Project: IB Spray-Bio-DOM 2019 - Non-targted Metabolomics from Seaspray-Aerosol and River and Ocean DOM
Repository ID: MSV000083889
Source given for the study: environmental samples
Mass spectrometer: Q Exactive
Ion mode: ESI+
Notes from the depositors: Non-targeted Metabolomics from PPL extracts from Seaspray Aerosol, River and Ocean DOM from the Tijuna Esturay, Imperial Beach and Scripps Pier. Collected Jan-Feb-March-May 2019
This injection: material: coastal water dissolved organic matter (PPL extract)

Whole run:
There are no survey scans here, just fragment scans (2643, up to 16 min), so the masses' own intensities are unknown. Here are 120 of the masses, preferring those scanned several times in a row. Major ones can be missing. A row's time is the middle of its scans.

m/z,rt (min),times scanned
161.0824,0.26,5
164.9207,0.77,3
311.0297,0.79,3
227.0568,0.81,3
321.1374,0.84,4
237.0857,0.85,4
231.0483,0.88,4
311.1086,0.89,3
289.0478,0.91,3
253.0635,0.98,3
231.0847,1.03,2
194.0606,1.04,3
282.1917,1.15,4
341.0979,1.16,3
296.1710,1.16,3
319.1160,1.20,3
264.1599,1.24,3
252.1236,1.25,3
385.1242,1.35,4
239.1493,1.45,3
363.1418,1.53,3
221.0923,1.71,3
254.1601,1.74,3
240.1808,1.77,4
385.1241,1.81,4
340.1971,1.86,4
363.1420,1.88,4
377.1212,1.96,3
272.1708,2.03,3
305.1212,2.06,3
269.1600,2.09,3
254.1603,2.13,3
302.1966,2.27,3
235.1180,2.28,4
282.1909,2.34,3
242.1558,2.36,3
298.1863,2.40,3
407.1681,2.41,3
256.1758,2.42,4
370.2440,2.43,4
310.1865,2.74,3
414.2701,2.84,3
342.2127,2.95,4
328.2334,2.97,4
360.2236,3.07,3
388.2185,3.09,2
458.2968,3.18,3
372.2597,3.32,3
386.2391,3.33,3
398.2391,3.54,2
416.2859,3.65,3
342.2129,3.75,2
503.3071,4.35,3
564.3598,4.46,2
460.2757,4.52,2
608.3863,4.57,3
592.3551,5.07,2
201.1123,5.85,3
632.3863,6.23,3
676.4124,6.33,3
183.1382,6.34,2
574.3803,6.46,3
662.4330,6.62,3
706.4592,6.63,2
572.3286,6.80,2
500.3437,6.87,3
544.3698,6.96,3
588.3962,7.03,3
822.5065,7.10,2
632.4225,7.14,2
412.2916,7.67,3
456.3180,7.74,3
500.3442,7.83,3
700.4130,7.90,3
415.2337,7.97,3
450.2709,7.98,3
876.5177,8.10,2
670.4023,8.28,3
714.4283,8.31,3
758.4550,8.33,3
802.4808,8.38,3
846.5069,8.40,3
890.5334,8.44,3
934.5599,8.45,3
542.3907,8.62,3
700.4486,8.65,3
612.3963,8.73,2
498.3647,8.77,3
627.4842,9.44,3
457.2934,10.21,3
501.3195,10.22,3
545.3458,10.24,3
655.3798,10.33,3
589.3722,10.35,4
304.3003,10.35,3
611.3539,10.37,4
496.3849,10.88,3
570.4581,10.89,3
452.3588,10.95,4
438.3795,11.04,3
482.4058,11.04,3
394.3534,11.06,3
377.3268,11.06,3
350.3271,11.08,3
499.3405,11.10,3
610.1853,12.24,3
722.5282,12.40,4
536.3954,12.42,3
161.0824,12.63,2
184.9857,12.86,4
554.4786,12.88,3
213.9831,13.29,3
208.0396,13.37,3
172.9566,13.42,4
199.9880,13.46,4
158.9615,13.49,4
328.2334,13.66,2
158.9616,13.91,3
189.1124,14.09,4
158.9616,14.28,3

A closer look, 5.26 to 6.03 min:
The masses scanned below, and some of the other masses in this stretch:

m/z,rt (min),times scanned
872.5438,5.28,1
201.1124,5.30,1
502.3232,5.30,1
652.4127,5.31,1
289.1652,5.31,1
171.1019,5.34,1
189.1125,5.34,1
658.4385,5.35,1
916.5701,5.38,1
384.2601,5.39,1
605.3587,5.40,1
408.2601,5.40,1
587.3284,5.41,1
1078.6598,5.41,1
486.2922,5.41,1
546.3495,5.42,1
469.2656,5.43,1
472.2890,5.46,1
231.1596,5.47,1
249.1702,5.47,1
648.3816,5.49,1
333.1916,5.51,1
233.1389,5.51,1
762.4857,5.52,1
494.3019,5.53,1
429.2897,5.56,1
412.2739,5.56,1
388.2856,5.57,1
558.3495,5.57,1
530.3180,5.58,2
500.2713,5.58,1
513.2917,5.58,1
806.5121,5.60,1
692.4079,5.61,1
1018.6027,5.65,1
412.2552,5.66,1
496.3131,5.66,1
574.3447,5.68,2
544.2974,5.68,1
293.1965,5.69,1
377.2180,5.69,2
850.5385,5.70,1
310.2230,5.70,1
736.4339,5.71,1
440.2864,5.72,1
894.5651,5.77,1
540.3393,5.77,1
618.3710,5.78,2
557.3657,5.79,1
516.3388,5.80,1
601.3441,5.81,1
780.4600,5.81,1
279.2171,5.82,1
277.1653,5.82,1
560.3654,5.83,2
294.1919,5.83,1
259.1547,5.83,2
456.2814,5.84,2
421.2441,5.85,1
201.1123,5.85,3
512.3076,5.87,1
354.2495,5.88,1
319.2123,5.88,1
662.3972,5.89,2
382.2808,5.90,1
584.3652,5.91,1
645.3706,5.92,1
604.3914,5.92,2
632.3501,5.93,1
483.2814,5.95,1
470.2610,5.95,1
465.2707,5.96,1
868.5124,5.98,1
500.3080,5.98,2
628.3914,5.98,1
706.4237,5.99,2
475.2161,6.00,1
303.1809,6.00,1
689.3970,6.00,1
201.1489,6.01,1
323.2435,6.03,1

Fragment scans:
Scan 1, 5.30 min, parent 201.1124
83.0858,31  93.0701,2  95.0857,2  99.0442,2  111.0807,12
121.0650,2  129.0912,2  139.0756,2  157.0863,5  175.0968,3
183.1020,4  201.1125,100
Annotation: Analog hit: Suberic acid | O=C(O)CCCCCCC(=O)O | [M+H]+ | delta +26.0157 | +C2H2. Formula C10H16O4, [M+H]+. The link is tentative.
Fragment ions:
- 201.1125 = precursor
- 183.1020 = C10H15O3+
- 175.0968 = C8H15O4+
- 157.0863 = C8H13O3+
- 139.0756 = C8H11O2+
- 129.0912 = C7H13O2+
- 121.0650 = C8H9O+
- 111.0807 = C7H11O+
- 99.0442 = C5H7O2+
- 95.0857 = C7H11+
- 93.0701 = C7H9+
- 83.0858 = C6H11+

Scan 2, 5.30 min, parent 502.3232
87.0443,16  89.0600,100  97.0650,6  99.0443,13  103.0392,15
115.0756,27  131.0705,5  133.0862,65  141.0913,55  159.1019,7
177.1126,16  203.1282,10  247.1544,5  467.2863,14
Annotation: Composition C22H48NO11+; not identified further. Confidence 1.00.
Fragment ions:
- 467.2863 = C22H43O10+
- 247.1544 = C12H23O5+
- 203.1282 = C10H19O4+
- 159.1019 = C8H15O3+
- 141.0913 = C8H13O2+
- 131.0705 = C6H11O3+
- 115.0756 = C6H11O2+
- 103.0392 = C4H7O3+
- 99.0443 = C5H7O2+
- 97.0650 = C6H9O+
- 89.0600 = C4H9O2+
- 87.0443 = C4H7O2+
Structure candidates, most likely first:
- NCCOCCOCCOCCOCCOCCOCCOCCOCCOCCOCCO as [M+H]+ 0.14
- C=COCCOCCOCCOCCOCCOCCOCCOCCOCCOCCO as [M+NH4]+ 0.14
- 1,4,7,10,13,16,19,22,25,28,31-undecaoxacyclotritriacontane, C1COCCOCCOCCOCCOCCOCCOCCOCCOCCOCCO1 as [M+NH4]+ 0.06
- CC(C)(C)OC(=O)COCCOCCOCCOCCOCCOCCOCCOCCO as [M+NH4]+ 0.03
- other 0.63

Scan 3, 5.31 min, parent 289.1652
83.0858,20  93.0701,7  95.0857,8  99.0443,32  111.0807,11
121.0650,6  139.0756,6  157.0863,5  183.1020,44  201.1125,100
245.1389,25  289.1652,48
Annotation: Ion C14H25O6+, likely [M+H]+ of C14H24O6; structure open. Confidence 0.96.
Fragment ions:
- 289.1652 = precursor
- 245.1389 = C12H21O5+
- 201.1125 = C10H17O4+
- 183.1020 = C10H15O3+
- 157.0863 = C8H13O3+
- 139.0756 = C8H11O2+
- 121.0650 = C8H9O+
- 111.0807 = C7H11O+
- 99.0443 = C5H7O2+
- 95.0857 = C7H11+
- 93.0701 = C7H9+
- 83.0858 = C6H11+
Structure candidates for C14H24O6 [M+H]+, most likely first:
- O=C1CCCCCCC(=O)OCCOCCOCCO1 (in silico) 0.16
- other 0.84

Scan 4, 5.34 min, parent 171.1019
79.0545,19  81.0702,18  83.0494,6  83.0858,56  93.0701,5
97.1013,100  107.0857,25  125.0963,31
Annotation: Composition C9H15O3+; not identified further. Confidence 1.00.
Fragment ions:
- 125.0963 = C8H13O+
- 107.0857 = C8H11+
- 97.1013 = C7H13+
- 93.0701 = C7H9+
- 83.0858 = C6H11+
- 83.0494 = C5H7O+
- 81.0702 = C6H9+
- 79.0545 = C6H7+

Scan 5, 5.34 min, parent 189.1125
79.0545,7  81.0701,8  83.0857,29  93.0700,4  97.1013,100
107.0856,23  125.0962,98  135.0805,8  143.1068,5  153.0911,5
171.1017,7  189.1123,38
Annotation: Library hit: Azelaic acid; C9H16O4; [M+H]+; C(=O)(O)CCCCCCCC(=O)O. Shorthand FA 9:1;O2. (Lipids and lipid-like molecules / Fatty Acyls).
Fragment ions:
- 189.1123 = precursor
- 171.1017 = C9H15O3+
- 153.0911 = C9H13O2+
- 143.1068 = C8H15O2+
- 135.0805 = C9H11O+
- 125.0962 = C8H13O+
- 107.0856 = C8H11+
- 97.1013 = C7H13+
- 93.0700 = C7H9+
- 83.0857 = C6H11+
- 81.0701 = C6H9+
- 79.0545 = C6H7+

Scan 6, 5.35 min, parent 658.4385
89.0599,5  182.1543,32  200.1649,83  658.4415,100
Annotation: Ranked ion formulas (unconfirmed): C31H64NO13+ 0.90. Assuming C31H64NO13+: assigned product ions: 200.1649 C11H22NO2+, 182.1543 C11H20NO+, 89.0599 C4H9O2+.

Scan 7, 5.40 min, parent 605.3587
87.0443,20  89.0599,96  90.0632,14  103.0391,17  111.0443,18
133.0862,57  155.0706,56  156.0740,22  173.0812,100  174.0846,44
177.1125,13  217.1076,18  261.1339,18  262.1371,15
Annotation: Ion C26H54NO14+, likely [M+NH4]+ of C26H50O14; structure open. The selected precursor is its M+1 isotope peak. Confidence 0.92.

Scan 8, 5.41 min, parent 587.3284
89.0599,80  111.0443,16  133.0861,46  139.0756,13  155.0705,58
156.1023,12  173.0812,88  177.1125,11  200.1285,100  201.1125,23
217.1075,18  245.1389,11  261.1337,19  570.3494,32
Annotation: Ion C26H51O14+, likely [M+H]+ of C26H50O14; structure open. Confidence 0.92.
Fragment ions:
- 261.1337 = C12H21O6+
- 245.1389 = C12H21O5+
- 217.1075 = C10H17O5+
- 201.1125 = C10H17O4+
- 173.0812 = C8H13O4+
- 155.0705 = C8H11O3+
- 139.0756 = C8H11O2+
- 111.0443 = C6H7O2+
- 89.0599 = C4H9O2+
Structure candidates for C26H50O14 [M+H]+, most likely first:
- O=C(CCCCC(=O)OCCOCCOCCOCCOCCO)OCCOCCOCCOCCOCCO (in silico) 0.05
- O=C(CCCCC(=O)OCCOCCOCCOCCOCCOCCO)OCCOCCOCCOCCO (in silico) 0.04
- O=C(O)CCCCC(=O)OCCOCCOCCOCCOCCOCCOCCOCCOCCOCCO 0.04
- other 0.87

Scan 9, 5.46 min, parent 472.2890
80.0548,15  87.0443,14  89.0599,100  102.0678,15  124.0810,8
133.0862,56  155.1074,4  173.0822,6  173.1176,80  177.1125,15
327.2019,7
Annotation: Ranked ion formulas (unconfirmed): C22H43NNaO8+ 0.11. Small ions: 173.1176 C9H17O3+, 173.0822 C9H9N4+, 89.0599 C4H9O2+, 87.0443 C4H7O2+.

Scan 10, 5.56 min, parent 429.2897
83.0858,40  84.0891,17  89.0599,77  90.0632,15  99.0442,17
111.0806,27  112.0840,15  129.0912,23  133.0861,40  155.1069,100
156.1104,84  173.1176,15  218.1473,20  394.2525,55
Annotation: Ion C19H42NO9+, likely [M+NH4]+ of C19H38O9; structure open. The selected precursor is its M+1 isotope peak. Confidence 0.72.

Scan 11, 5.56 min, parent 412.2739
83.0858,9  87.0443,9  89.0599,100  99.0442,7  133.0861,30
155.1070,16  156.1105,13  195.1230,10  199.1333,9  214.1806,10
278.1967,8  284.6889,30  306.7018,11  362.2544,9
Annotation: Small ions: 155.1070 C9H15O2+, 99.0442 C5H7O2+, 89.0599 C4H9O2+, 87.0443 C4H7O2+, 83.0858 C6H11+.

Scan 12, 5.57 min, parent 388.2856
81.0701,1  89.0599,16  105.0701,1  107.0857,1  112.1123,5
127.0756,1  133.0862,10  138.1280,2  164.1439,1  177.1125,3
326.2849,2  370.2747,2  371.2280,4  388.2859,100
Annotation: Best ion formula, uncertain: C24H38NO3+. The call may need more than this one scan. Confidence 0.57.
Fragment ions:
- 388.2859 = precursor
- 370.2747 = C24H36NO2+
- 326.2849 = C23H36N+
- 164.1439 = C11H18N+
- 138.1280 = C9H16N+
- 127.0756 = C7H11O2+
- 112.1123 = C7H14N+
- 107.0857 = C8H11+
- 105.0701 = C8H9+
- 81.0701 = C6H9+

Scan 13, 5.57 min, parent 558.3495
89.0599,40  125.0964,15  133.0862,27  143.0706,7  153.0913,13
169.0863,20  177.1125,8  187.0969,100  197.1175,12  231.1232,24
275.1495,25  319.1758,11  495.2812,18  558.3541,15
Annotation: Ion C25H52NO12+, likely [M+NH4]+ of C25H48O12; structure open. Confidence 0.82.
Fragment ions:
- 558.3541 = precursor
- 495.2812 = C23H43O11+
- 275.1495 = C13H23O6+
- 231.1232 = C11H19O5+
- 197.1175 = C11H17O3+
- 187.0969 = C9H15O4+
- 169.0863 = C9H13O3+
- 153.0913 = C9H13O2+
- 143.0706 = C7H11O3+
- 125.0964 = C8H13O+
- 89.0599 = C4H9O2+

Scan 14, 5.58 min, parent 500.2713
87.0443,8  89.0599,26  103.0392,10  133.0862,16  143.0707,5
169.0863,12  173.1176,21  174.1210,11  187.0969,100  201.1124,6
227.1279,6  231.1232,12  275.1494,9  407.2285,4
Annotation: Ion C21H42NO12+, likely [M+NH4]+ of C21H38O12; structure open. Confidence 0.83.
Fragment ions:
- 407.2285 = C19H35O9+
- 275.1494 = C13H23O6+
- 231.1232 = C11H19O5+
- 227.1279 = C12H19O4+
- 201.1124 = C10H17O4+
- 187.0969 = C9H15O4+
- 173.1176 = C9H17O3+
- 169.0863 = C9H13O3+
- 143.0707 = C7H11O3+
- 103.0392 = C4H7O3+
- 89.0599 = C4H9O2+
- 87.0443 = C4H7O2+

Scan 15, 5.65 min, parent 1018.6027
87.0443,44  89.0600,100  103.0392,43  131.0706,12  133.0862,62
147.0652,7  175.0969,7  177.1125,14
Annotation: Small ions: 147.0652 C6H11O4+, 131.0706 C6H11O3+, 103.0392 C4H7O3+, 89.0600 C4H9O2+, 87.0443 C4H7O2+.

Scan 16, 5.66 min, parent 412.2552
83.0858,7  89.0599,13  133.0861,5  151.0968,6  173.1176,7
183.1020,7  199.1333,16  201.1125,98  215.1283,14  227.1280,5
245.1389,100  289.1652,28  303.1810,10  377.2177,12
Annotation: Ion C18H38NO9+, likely [M+NH4]+ of C18H34O9; structure open. Confidence 0.88.
Fragment ions:
- 377.2177 = C18H33O8+
- 303.1810 = C15H27O6+
- 215.1283 = C11H19O4+
- 201.1125 = C10H17O4+
- 199.1333 = C11H19O3+
- 183.1020 = C10H15O3+
- 173.1176 = C9H17O3+
- 151.0968 = C6H15O4+
- 89.0599 = C4H9O2+
- 83.0858 = C6H11+
Structure candidates for C18H34O9 [M+NH4]+, most likely first:
- O=C(O)CCCCCCC(=O)OCCOCCOCCOCCOCCO (in silico) 0.20
- other 0.80

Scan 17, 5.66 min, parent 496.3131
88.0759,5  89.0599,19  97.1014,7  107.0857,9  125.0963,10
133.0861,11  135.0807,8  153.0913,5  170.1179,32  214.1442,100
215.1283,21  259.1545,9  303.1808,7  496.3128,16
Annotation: Ion C23H46NO10+, likely [M+H]+ of C23H45NO10; structure open. Confidence 0.81.
Fragment ions:
- 496.3128 = precursor
- 303.1808 = C15H27O6+
- 259.1545 = C13H23O5+
- 215.1283 = C11H19O4+
- 214.1442 = C11H20NO3+
- 170.1179 = C9H16NO2+
- 153.0913 = C9H13O2+
- 135.0807 = C9H11O+
- 125.0963 = C8H13O+
- 107.0857 = C8H11+
- 97.1014 = C7H13+
- 89.0599 = C4H9O2+
- 88.0759 = C4H10NO+
Structure candidates for C23H45NO10 [M+H]+, most likely first:
- NC(=O)CCCCCCCC(=O)OCCOCCOCCOCCOCCOCCOCCO (in silico) 0.13
- other 0.87

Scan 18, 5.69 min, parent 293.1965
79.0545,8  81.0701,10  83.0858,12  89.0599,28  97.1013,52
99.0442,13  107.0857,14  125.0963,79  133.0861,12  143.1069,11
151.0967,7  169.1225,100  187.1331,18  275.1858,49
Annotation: Ion C14H29O6+, likely [M+H]+ of C14H28O6; structure open. Confidence 0.99. Likely class: Fatty Acyls.
Fragment ions:
- 275.1858 = C14H27O5+
- 187.1331 = C10H19O3+
- 151.0967 = C6H15O4+
- 143.1069 = C8H15O2+
- 125.0963 = C8H13O+
- 107.0857 = C8H11+
- 99.0442 = C5H7O2+
- 97.1013 = C7H13+
- 89.0599 = C4H9O2+
- 83.0858 = C6H11+
- 81.0701 = C6H9+
- 79.0545 = C6H7+

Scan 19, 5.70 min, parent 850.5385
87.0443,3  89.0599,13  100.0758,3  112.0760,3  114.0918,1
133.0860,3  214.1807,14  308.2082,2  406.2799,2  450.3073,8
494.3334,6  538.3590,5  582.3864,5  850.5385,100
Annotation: Small ions: 114.0918 C6H12NO+, 112.0760 C6H10NO+, 100.0758 C5H10NO+, 89.0599 C4H9O2+, 87.0443 C4H7O2+.

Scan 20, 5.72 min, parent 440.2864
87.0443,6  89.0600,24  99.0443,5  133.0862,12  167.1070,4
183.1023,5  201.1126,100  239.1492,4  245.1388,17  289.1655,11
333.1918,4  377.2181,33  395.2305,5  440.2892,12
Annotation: Best ion formula, uncertain: C20H42NO9+. Confidence 0.72.
Fragment ions:
- 440.2892 = precursor
- 377.2181 = C18H33O8+
- 239.1492 = C10H23O6+
- 201.1126 = C10H17O4+
- 183.1023 = C10H15O3+
- 167.1070 = C10H15O2+
- 99.0443 = C5H7O2+
- 89.0600 = C4H9O2+
- 87.0443 = C4H7O2+
Structure candidates for C20H38O9 [M+NH4]+, most likely first:
- CCOCCOCCOCCOCCOCCOC(=O)CCCCCCC(=O)O (in silico) 0.12
- CCOCCOCCOC(=O)CCCCCCC(=O)OCCOCCOCCO (in silico) 0.05
- other 0.83

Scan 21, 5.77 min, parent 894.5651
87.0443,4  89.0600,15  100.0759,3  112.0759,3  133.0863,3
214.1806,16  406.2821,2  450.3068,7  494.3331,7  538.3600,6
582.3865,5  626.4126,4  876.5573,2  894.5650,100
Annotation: Small ions: 112.0759 C6H10NO+, 100.0759 C5H10NO+, 89.0600 C4H9O2+, 87.0443 C4H7O2+.

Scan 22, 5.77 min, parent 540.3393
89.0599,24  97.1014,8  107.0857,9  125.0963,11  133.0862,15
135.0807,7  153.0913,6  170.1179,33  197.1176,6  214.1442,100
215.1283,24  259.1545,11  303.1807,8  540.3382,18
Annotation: Composition C25H50NO11+; not identified further. Confidence 0.99.
Fragment ions:
- 540.3382 = precursor
- 303.1807 = C15H27O6+
- 259.1545 = C13H23O5+
- 215.1283 = C11H19O4+
- 214.1442 = C11H20NO3+
- 197.1176 = C11H17O3+
- 170.1179 = C9H16NO2+
- 153.0913 = C9H13O2+
- 135.0807 = C9H11O+
- 125.0963 = C8H13O+
- 107.0857 = C8H11+
- 97.1014 = C7H13+
- 89.0599 = C4H9O2+

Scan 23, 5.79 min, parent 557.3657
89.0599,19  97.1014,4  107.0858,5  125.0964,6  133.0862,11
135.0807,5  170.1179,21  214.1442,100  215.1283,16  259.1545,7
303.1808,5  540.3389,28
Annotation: Composition C25H53N2O11+; not identified further. This ion alone may not settle the call. Confidence 0.93.
Fragment ions:
- 540.3389 = C25H50NO11+
- 303.1808 = C15H27O6+
- 259.1545 = C13H23O5+
- 215.1283 = C11H19O4+
- 214.1442 = C11H20NO3+
- 170.1179 = C9H16NO2+
- 135.0807 = C9H11O+
- 125.0964 = C8H13O+
- 107.0858 = C8H11+
- 97.1014 = C7H13+
- 89.0599 = C4H9O2+

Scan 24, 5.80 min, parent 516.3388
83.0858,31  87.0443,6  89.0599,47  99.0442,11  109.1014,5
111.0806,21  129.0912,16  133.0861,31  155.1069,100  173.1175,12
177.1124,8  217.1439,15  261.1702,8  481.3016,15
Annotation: Ion C23H50NO11+, likely [M+NH4]+ of C23H46O11; structure open. Confidence 0.96.
Fragment ions:
- 481.3016 = C23H45O10+
- 261.1702 = C13H25O5+
- 217.1439 = C11H21O4+
- 173.1175 = C9H17O3+
- 155.1069 = C9H15O2+
- 129.0912 = C7H13O2+
- 111.0806 = C7H11O+
- 109.1014 = C8H13+
- 99.0442 = C5H7O2+
- 89.0599 = C4H9O2+
- 87.0443 = C4H7O2+
- 83.0858 = C6H11+

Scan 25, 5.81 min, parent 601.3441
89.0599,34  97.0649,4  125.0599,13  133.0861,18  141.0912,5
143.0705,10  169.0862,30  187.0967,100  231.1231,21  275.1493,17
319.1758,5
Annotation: Best ion formula, uncertain: C27H53O14+. Confidence 0.56.
Fragment ions:
- 319.1758 = C15H27O7+
- 275.1493 = C13H23O6+
- 231.1231 = C11H19O5+
- 187.0967 = C9H15O4+
- 169.0862 = C9H13O3+
- 143.0705 = C7H11O3+
- 141.0912 = C8H13O2+
- 125.0599 = C7H9O2+
- 97.0649 = C6H9O+
- 89.0599 = C4H9O2+

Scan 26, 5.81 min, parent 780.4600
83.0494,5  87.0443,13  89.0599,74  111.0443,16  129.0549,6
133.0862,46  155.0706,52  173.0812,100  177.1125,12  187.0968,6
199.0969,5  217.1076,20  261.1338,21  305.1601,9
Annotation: Ion C34H70NO18+, likely [M+NH4]+ of C34H66O18; structure open. Confidence 0.91.
Fragment ions:
- 305.1601 = C14H25O7+
- 261.1338 = C12H21O6+
- 217.1076 = C10H17O5+
- 199.0969 = C10H15O4+
- 187.0968 = C9H15O4+
- 173.0812 = C8H13O4+
- 155.0706 = C8H11O3+
- 129.0549 = C6H9O3+
- 111.0443 = C6H7O2+
- 89.0599 = C4H9O2+
- 87.0443 = C4H7O2+
- 83.0494 = C5H7O+

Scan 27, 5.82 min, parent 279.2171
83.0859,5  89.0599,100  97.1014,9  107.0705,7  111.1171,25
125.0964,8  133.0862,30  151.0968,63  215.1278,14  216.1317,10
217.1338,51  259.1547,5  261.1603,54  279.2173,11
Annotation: Ion C14H31O5+, likely [M+H]+ of C14H30O5; structure open. Confidence 0.99. Likely class: Organooxygen compounds.
Fragment ions:
- 279.2173 = precursor
- 151.0968 = C6H15O4+
- 125.0964 = C8H13O+
- 111.1171 = C8H15+
- 107.0705 = C4H11O3+
- 97.1014 = C7H13+
- 89.0599 = C4H9O2+
- 83.0859 = C6H11+
Structure candidates for C14H30O5 [M+H]+, most likely first:
- 8-[2-[2-(2-hydroxyethoxy)ethoxy]ethoxy]octan-1-ol, OCCCCCCCCOCCOCCOCCO 0.07
- 1-[2-[2-(2-hydroxyethoxy)ethoxy]ethoxy]octan-2-ol, CCCCCCC(O)COCCOCCOCCO 0.03
- other 0.90

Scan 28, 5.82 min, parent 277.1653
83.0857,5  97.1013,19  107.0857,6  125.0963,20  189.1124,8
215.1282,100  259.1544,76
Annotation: Ion C13H25O6+, likely [M+H]+ of C13H24O6; structure open. Confidence 1.00.
Fragment ions:
- 259.1544 = C13H23O5+
- 215.1282 = C11H19O4+
- 189.1124 = C9H17O4+
- 125.0963 = C8H13O+
- 107.0857 = C8H11+
- 97.1013 = C7H13+
- 83.0857 = C6H11+
Structure candidates for C13H24O6 [M+H]+, most likely first:
- bis(2-hydroxyethyl) nonanedioate, O=C(CCCCCCCC(=O)OCCO)OCCO 0.48
- 9-[2-(2-hydroxyethoxy)ethoxy]-9-oxononanoic acid, O=C(O)CCCCCCCC(=O)OCCOCCO 0.10
- other 0.42

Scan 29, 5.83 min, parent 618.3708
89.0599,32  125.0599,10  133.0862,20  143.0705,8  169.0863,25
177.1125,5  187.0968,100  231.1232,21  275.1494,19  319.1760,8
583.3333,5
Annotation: Ion C27H56NO14+, likely [M+NH4]+ of C27H52O14; structure open. Confidence 0.96.
Fragment ions:
- 583.3333 = C27H51O13+
- 319.1760 = C15H27O7+
- 275.1494 = C13H23O6+
- 231.1232 = C11H19O5+
- 187.0968 = C9H15O4+
- 169.0863 = C9H13O3+
- 143.0705 = C7H11O3+
- 125.0599 = C7H9O2+
- 89.0599 = C4H9O2+
Structure candidates for C27H52O14 [M+NH4]+, most likely first:
- O=C(O)CCCCCC(=O)OCCOCCOCCOCCOCCOCCOCCOCCOCCOCCO (in silico) 0.16
- other 0.84

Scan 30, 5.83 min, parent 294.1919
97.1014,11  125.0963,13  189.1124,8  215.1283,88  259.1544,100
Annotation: Elutes with scan 28, and the two masses fit one molecule, C13H24O6, as [M+H]+ there and [M+NH4]+ here. So this ion is probably C13H28NO6+.
Fragment ions:
- 259.1544 = C13H23O5+
- 215.1283 = C11H19O4+
- 189.1124 = C9H17O4+
- 125.0963 = C8H13O+
- 97.1014 = C7H13+
Structure candidates for C13H24O6 [M+NH4]+, most likely first:
- bis(2-hydroxyethyl) nonanedioate, O=C(CCCCCCCC(=O)OCCO)OCCO 0.43
- 9-[2-(2-hydroxyethoxy)ethoxy]-9-oxononanoic acid, O=C(O)CCCCCCCC(=O)OCCOCCO 0.18
- bis(2-hydroxyethyl) 2,2-di(propan-2-yl)propanedioate, CC(C)C(C(=O)OCCO)(C(=O)OCCO)C(C)C 0.07
- other 0.32

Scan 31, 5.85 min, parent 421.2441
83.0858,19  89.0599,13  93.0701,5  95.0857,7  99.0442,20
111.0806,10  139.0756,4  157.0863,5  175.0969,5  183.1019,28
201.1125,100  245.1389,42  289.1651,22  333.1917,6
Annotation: Ion C20H37O9+, likely [M+H]+ of C20H36O9; structure open. Confidence 0.81.
Fragment ions:
- 333.1917 = C16H29O7+
- 289.1651 = C14H25O6+
- 245.1389 = C12H21O5+
- 201.1125 = C10H17O4+
- 183.1019 = C10H15O3+
- 175.0969 = C8H15O4+
- 157.0863 = C8H13O3+
- 139.0756 = C8H11O2+
- 111.0806 = C7H11O+
- 99.0442 = C5H7O2+
- 95.0857 = C7H11+
- 93.0701 = C7H9+
- 89.0599 = C4H9O2+
- 83.0858 = C6H11+
Structure candidates for C20H36O9 [M+H]+, most likely first:
- O=C1CCCCCCC(=O)OCCOCCOCCOCCOCCOCCO1 (in silico) 0.13
- other 0.87

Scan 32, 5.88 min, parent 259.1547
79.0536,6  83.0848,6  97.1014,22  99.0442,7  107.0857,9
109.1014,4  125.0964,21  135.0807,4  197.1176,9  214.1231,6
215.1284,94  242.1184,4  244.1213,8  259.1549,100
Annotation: Appears at about the same time as scan 28, and the two masses fit one molecule, C13H24O6, as [M+H]+ there and [M+H-H2O]+ here. From this scan alone: Tentatively 1,4,7-trioxacyclohexadecane-8,16-dione, O=C1CCCCCCCC(=O)OCCOCCO1 or a related isomer (C13H22O5, [M+H]+). Confidence 0.51.
Fragment ions:
- 259.1549 = precursor
- 215.1284 = C11H19O4+
- 197.1176 = C11H17O3+
- 135.0807 = C9H11O+
- 125.0964 = C8H13O+
- 109.1014 = C8H13+
- 107.0857 = C8H11+
- 99.0442 = C5H7O2+
- 97.1014 = C7H13+
- 83.0848 = C6H11+
- 79.0536 = C6H7+
Structure candidates, most likely first:
- 1,4,7-trioxacyclohexadecane-8,16-dione, O=C1CCCCCCCC(=O)OCCOCCO1 as [M+H]+ 0.38
- 9-[2-(2-hydroxyethoxy)ethoxy]-9-oxononanoic acid, O=C(O)CCCCCCCC(=O)OCCOCCO as [M+H-H2O]+ 0.05
- bis(2-hydroxyethyl) nonanedioate, O=C(CCCCCCCC(=O)OCCO)OCCO as [M+H-H2O]+ 0.04
- other 0.53

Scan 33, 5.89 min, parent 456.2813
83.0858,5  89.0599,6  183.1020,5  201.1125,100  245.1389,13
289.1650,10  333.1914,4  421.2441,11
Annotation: Ion C20H42NO10+, likely [M+NH4]+ of C20H38O10; structure open. Confidence 0.99.
Fragment ions:
- 421.2441 = C20H37O9+
- 245.1389 = C12H21O5+
- 201.1125 = C10H17O4+
- 183.1020 = C10H15O3+
- 89.0599 = C4H9O2+
- 83.0858 = C6H11+
Structure candidates for C20H38O10 [M+NH4]+, most likely first:
- O=C(O)CCCCCCC(=O)OCCOCCOCCOCCOCCOCCO (in silico) 0.18
- other 0.82

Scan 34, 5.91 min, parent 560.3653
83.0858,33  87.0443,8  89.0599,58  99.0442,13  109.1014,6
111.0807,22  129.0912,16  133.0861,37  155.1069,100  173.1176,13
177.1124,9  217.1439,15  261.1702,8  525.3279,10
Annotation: Ion C25H54NO12+, likely [M+NH4]+ of C25H50O12; structure open. Confidence 0.97.
Fragment ions:
- 525.3279 = C25H49O11+
- 261.1702 = C13H25O5+
- 217.1439 = C11H21O4+
- 173.1176 = C9H17O3+
- 155.1069 = C9H15O2+
- 129.0912 = C7H13O2+
- 111.0807 = C7H11O+
- 109.1014 = C8H13+
- 99.0442 = C5H7O2+
- 89.0599 = C4H9O2+
- 87.0443 = C4H7O2+
- 83.0858 = C6H11+

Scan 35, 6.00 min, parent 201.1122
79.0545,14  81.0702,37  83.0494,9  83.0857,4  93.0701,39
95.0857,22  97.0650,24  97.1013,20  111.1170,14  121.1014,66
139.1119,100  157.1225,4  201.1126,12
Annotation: Composition C10H17O4+; not identified further. Confidence 0.99.
Fragment ions:
- 201.1126 = precursor
- 157.1225 = C9H17O2+
- 139.1119 = C9H15O+
- 121.1014 = C9H13+
- 111.1170 = C8H15+
- 97.1013 = C7H13+
- 97.0650 = C6H9O+
- 95.0857 = C7H11+
- 93.0701 = C7H9+
- 83.0857 = C6H11+
- 83.0494 = C5H7O+
- 81.0702 = C6H9+
- 79.0545 = C6H7+

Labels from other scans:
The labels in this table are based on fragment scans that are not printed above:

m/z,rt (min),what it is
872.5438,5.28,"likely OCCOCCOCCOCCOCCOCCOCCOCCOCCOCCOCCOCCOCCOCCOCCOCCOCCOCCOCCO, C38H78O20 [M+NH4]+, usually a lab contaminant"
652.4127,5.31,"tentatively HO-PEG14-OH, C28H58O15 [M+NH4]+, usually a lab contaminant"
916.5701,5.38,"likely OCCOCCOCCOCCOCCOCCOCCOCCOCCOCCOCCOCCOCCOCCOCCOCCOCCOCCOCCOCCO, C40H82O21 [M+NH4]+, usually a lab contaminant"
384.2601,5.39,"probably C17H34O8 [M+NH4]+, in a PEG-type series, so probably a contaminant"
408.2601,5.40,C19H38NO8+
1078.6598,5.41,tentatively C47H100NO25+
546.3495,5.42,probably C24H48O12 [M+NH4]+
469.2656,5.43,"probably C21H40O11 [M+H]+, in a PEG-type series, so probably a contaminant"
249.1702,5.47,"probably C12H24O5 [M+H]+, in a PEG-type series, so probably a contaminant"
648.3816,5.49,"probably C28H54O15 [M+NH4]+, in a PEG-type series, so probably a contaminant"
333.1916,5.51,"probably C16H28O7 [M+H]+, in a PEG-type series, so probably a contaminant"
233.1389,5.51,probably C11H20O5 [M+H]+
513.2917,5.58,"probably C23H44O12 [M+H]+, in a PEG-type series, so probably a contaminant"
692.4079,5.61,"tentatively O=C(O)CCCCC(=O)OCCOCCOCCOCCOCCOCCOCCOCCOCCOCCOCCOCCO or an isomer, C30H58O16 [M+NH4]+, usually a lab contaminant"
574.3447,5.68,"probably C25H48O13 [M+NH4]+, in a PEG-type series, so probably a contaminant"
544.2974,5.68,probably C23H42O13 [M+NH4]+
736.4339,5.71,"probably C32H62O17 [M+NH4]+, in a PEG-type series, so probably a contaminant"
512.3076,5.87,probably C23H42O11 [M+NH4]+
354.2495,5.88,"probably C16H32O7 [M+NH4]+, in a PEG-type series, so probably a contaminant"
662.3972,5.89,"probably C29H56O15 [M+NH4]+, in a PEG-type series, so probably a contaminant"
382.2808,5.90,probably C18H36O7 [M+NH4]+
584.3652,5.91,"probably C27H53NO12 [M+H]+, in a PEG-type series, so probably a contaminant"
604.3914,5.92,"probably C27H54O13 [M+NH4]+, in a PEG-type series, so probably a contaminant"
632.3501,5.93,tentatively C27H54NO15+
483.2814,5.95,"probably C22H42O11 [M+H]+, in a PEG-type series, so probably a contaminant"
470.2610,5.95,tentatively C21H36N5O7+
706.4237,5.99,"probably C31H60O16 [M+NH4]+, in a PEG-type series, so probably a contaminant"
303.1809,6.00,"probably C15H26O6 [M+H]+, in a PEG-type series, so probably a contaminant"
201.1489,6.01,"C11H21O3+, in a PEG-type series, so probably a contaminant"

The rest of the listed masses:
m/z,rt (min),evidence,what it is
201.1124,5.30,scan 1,"probably C10H16O4 [M+H]+, in a PEG-type series, so probably a contaminant"
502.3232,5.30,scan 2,C22H48NO11+
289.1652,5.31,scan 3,"probably C14H24O6 [M+H]+, in a PEG-type series, so probably a contaminant"
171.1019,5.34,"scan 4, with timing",probably [M+H-H2O]+ of the molecule that gives 189.1125 (putatively Azelaic acid)
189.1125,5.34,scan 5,"putatively Azelaic acid, C9H16O4 [M+H]+"
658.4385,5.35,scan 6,unlabelled
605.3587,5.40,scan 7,perhaps an isotope peak of C26H54NO14+
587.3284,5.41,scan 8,probably C26H50O14 [M+H]+
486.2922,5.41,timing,"probably [M+NH4]+ of the molecule that gives 469.2656 (C21H40O11), in a PEG-type series, so probably a contaminant"
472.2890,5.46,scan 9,unlabelled
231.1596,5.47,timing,"probably [M+H-H2O]+ of the molecule that gives 249.1702 (C12H24O5), in a PEG-type series, so probably a contaminant"
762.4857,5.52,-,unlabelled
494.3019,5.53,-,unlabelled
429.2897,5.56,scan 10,perhaps an isotope peak of C19H42NO9+
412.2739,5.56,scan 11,unlabelled
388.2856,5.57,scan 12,tentatively C24H38NO3+
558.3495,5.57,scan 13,probably C25H48O12 [M+NH4]+
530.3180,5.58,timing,"probably [M+NH4]+ of the molecule that gives 513.2917 (C23H44O12), in a PEG-type series, so probably a contaminant"
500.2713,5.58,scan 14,probably C21H38O12 [M+NH4]+
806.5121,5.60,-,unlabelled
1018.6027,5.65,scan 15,unlabelled
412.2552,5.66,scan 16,"probably C18H34O9 [M+NH4]+, in a PEG-type series, so probably a contaminant"
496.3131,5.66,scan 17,"probably C23H45NO10 [M+H]+, in a PEG-type series, so probably a contaminant"
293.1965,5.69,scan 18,"probably C14H28O6 [M+H]+, in a PEG-type series, so probably a contaminant"
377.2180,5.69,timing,"probably [M+H-H2O]+ of the molecule that gives 412.2552 (C18H34O9), in a PEG-type series, so probably a contaminant"
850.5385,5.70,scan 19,unlabelled
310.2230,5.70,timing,"probably [M+NH4]+ of the molecule that gives 293.1965 (C14H28O6), in a PEG-type series, so probably a contaminant"
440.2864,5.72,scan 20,"tentatively C20H42NO9+, in a PEG-type series, so probably a contaminant"
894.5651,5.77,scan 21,unlabelled
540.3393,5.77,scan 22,"C25H50NO11+, in a PEG-type series, so probably a contaminant"
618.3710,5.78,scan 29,"probably C27H52O14 [M+NH4]+, in a PEG-type series, so probably a contaminant"
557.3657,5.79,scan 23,probably C25H53N2O11+
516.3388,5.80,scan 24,"probably C23H46O11 [M+NH4]+, in a PEG-type series, so probably a contaminant"
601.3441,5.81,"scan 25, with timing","probably [M+H]+ of the molecule that gives 618.3710 (C27H52O14), in a PEG-type series, so probably a contaminant"
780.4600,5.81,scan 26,"probably C34H66O18 [M+NH4]+, in a PEG-type series, so probably a contaminant"
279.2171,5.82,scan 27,probably C14H30O5 [M+H]+
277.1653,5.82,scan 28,probably C13H24O6 [M+H]+
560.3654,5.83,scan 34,"probably C25H50O12 [M+NH4]+, in a PEG-type series, so probably a contaminant"
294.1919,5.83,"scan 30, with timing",probably [M+NH4]+ of the molecule that gives 277.1653 (C13H24O6)
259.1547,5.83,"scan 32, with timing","tentatively 1,4,7-trioxacyclohexadecane-8,16-dione or an isomer, C13H22O5 [M+H]+, usually a lab contaminant, though it may just be [M+H-H2O]+ of the molecule that gives 277.1653 (C13H24O6)"
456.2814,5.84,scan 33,"probably C20H38O10 [M+NH4]+, in a PEG-type series, so probably a contaminant"
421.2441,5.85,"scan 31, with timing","probably [M+H-H2O]+ of the molecule that gives 456.2814 (C20H38O10), in a PEG-type series, so probably a contaminant"
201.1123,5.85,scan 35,C10H17O4+
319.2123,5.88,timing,"probably [M+H-H2O]+ of the molecule that gives 354.2495 (C16H32O7), in a PEG-type series, so probably a contaminant"
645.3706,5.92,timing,"probably [M+H]+ of the molecule that gives 662.3972 (C29H56O15), in a PEG-type series, so probably a contaminant"
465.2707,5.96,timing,"probably [M+H-H2O]+ of the molecule that gives 483.2814 (C22H42O11), in a PEG-type series, so probably a contaminant"
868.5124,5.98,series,"likely an ethoxylated polymer, one of a series with steps of C2H4O"
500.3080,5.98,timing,"probably [M+NH4]+ of the molecule that gives 483.2814 (C22H42O11), in a PEG-type series, so probably a contaminant"
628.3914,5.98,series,"likely an ethoxylated polymer, one of a series with steps of C2H4O"
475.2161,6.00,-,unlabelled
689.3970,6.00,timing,"probably [M+H]+ of the molecule that gives 706.4237 (C31H60O16), in a PEG-type series, so probably a contaminant"
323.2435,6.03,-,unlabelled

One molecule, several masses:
- At 5.34 min, 2 masses probably come from one molecule, putatively Azelaic acid (C9H16O4): 189.1125 [M+H]+ and 171.1019 [M+H-H2O]+.
- At 5.43 min, 2 masses probably come from one molecule, C21H40O11, in a PEG-type series, so probably a contaminant: 469.2656 [M+H]+ and 486.2922 [M+NH4]+.
- At 5.47 min, 2 masses probably come from one molecule, C12H24O5, in a PEG-type series, so probably a contaminant: 249.1702 [M+H]+ and 231.1596 [M+H-H2O]+.
- At 5.58 min, 2 masses probably come from one molecule, C23H44O12, in a PEG-type series, so probably a contaminant: 513.2917 [M+H]+ and 530.3180 [M+NH4]+.
- At 5.66 min, 2 masses probably come from one molecule, C18H34O9, in a PEG-type series, so probably a contaminant: 412.2552 [M+NH4]+ and 377.2180 [M+H-H2O]+.
- At 5.69 min, 2 masses probably come from one molecule, C14H28O6, in a PEG-type series, so probably a contaminant: 293.1965 [M+H]+ and 310.2230 [M+NH4]+.
- At 5.78 min, 2 masses probably come from one molecule, C27H52O14, in a PEG-type series, so probably a contaminant: 618.3710 [M+NH4]+ and 601.3441 [M+H]+.
- At 5.82 min, 2 masses probably come from one molecule, C13H24O6: 277.1653 [M+H]+ and 294.1919 [M+NH4]+.
- At 5.84 min, 2 masses probably come from one molecule, C20H38O10, in a PEG-type series, so probably a contaminant: 456.2814 [M+NH4]+ and 421.2441 [M+H-H2O]+.
- At 5.88 min, 2 masses probably come from one molecule, C16H32O7, in a PEG-type series, so probably a contaminant: 354.2495 [M+NH4]+ and 319.2123 [M+H-H2O]+.
- At 5.89 min, 2 masses probably come from one molecule, C29H56O15, in a PEG-type series, so probably a contaminant: 662.3972 [M+NH4]+ and 645.3706 [M+H]+.
- At 5.95 min, 3 masses probably come from one molecule, C22H42O11, in a PEG-type series, so probably a contaminant: 483.2814 [M+H]+, 500.3080 [M+NH4]+ and 465.2707 [M+H-H2O]+.
- At 5.99 min, 2 masses probably come from one molecule, C31H60O16, in a PEG-type series, so probably a contaminant: 706.4237 [M+NH4]+ and 689.3970 [M+H]+.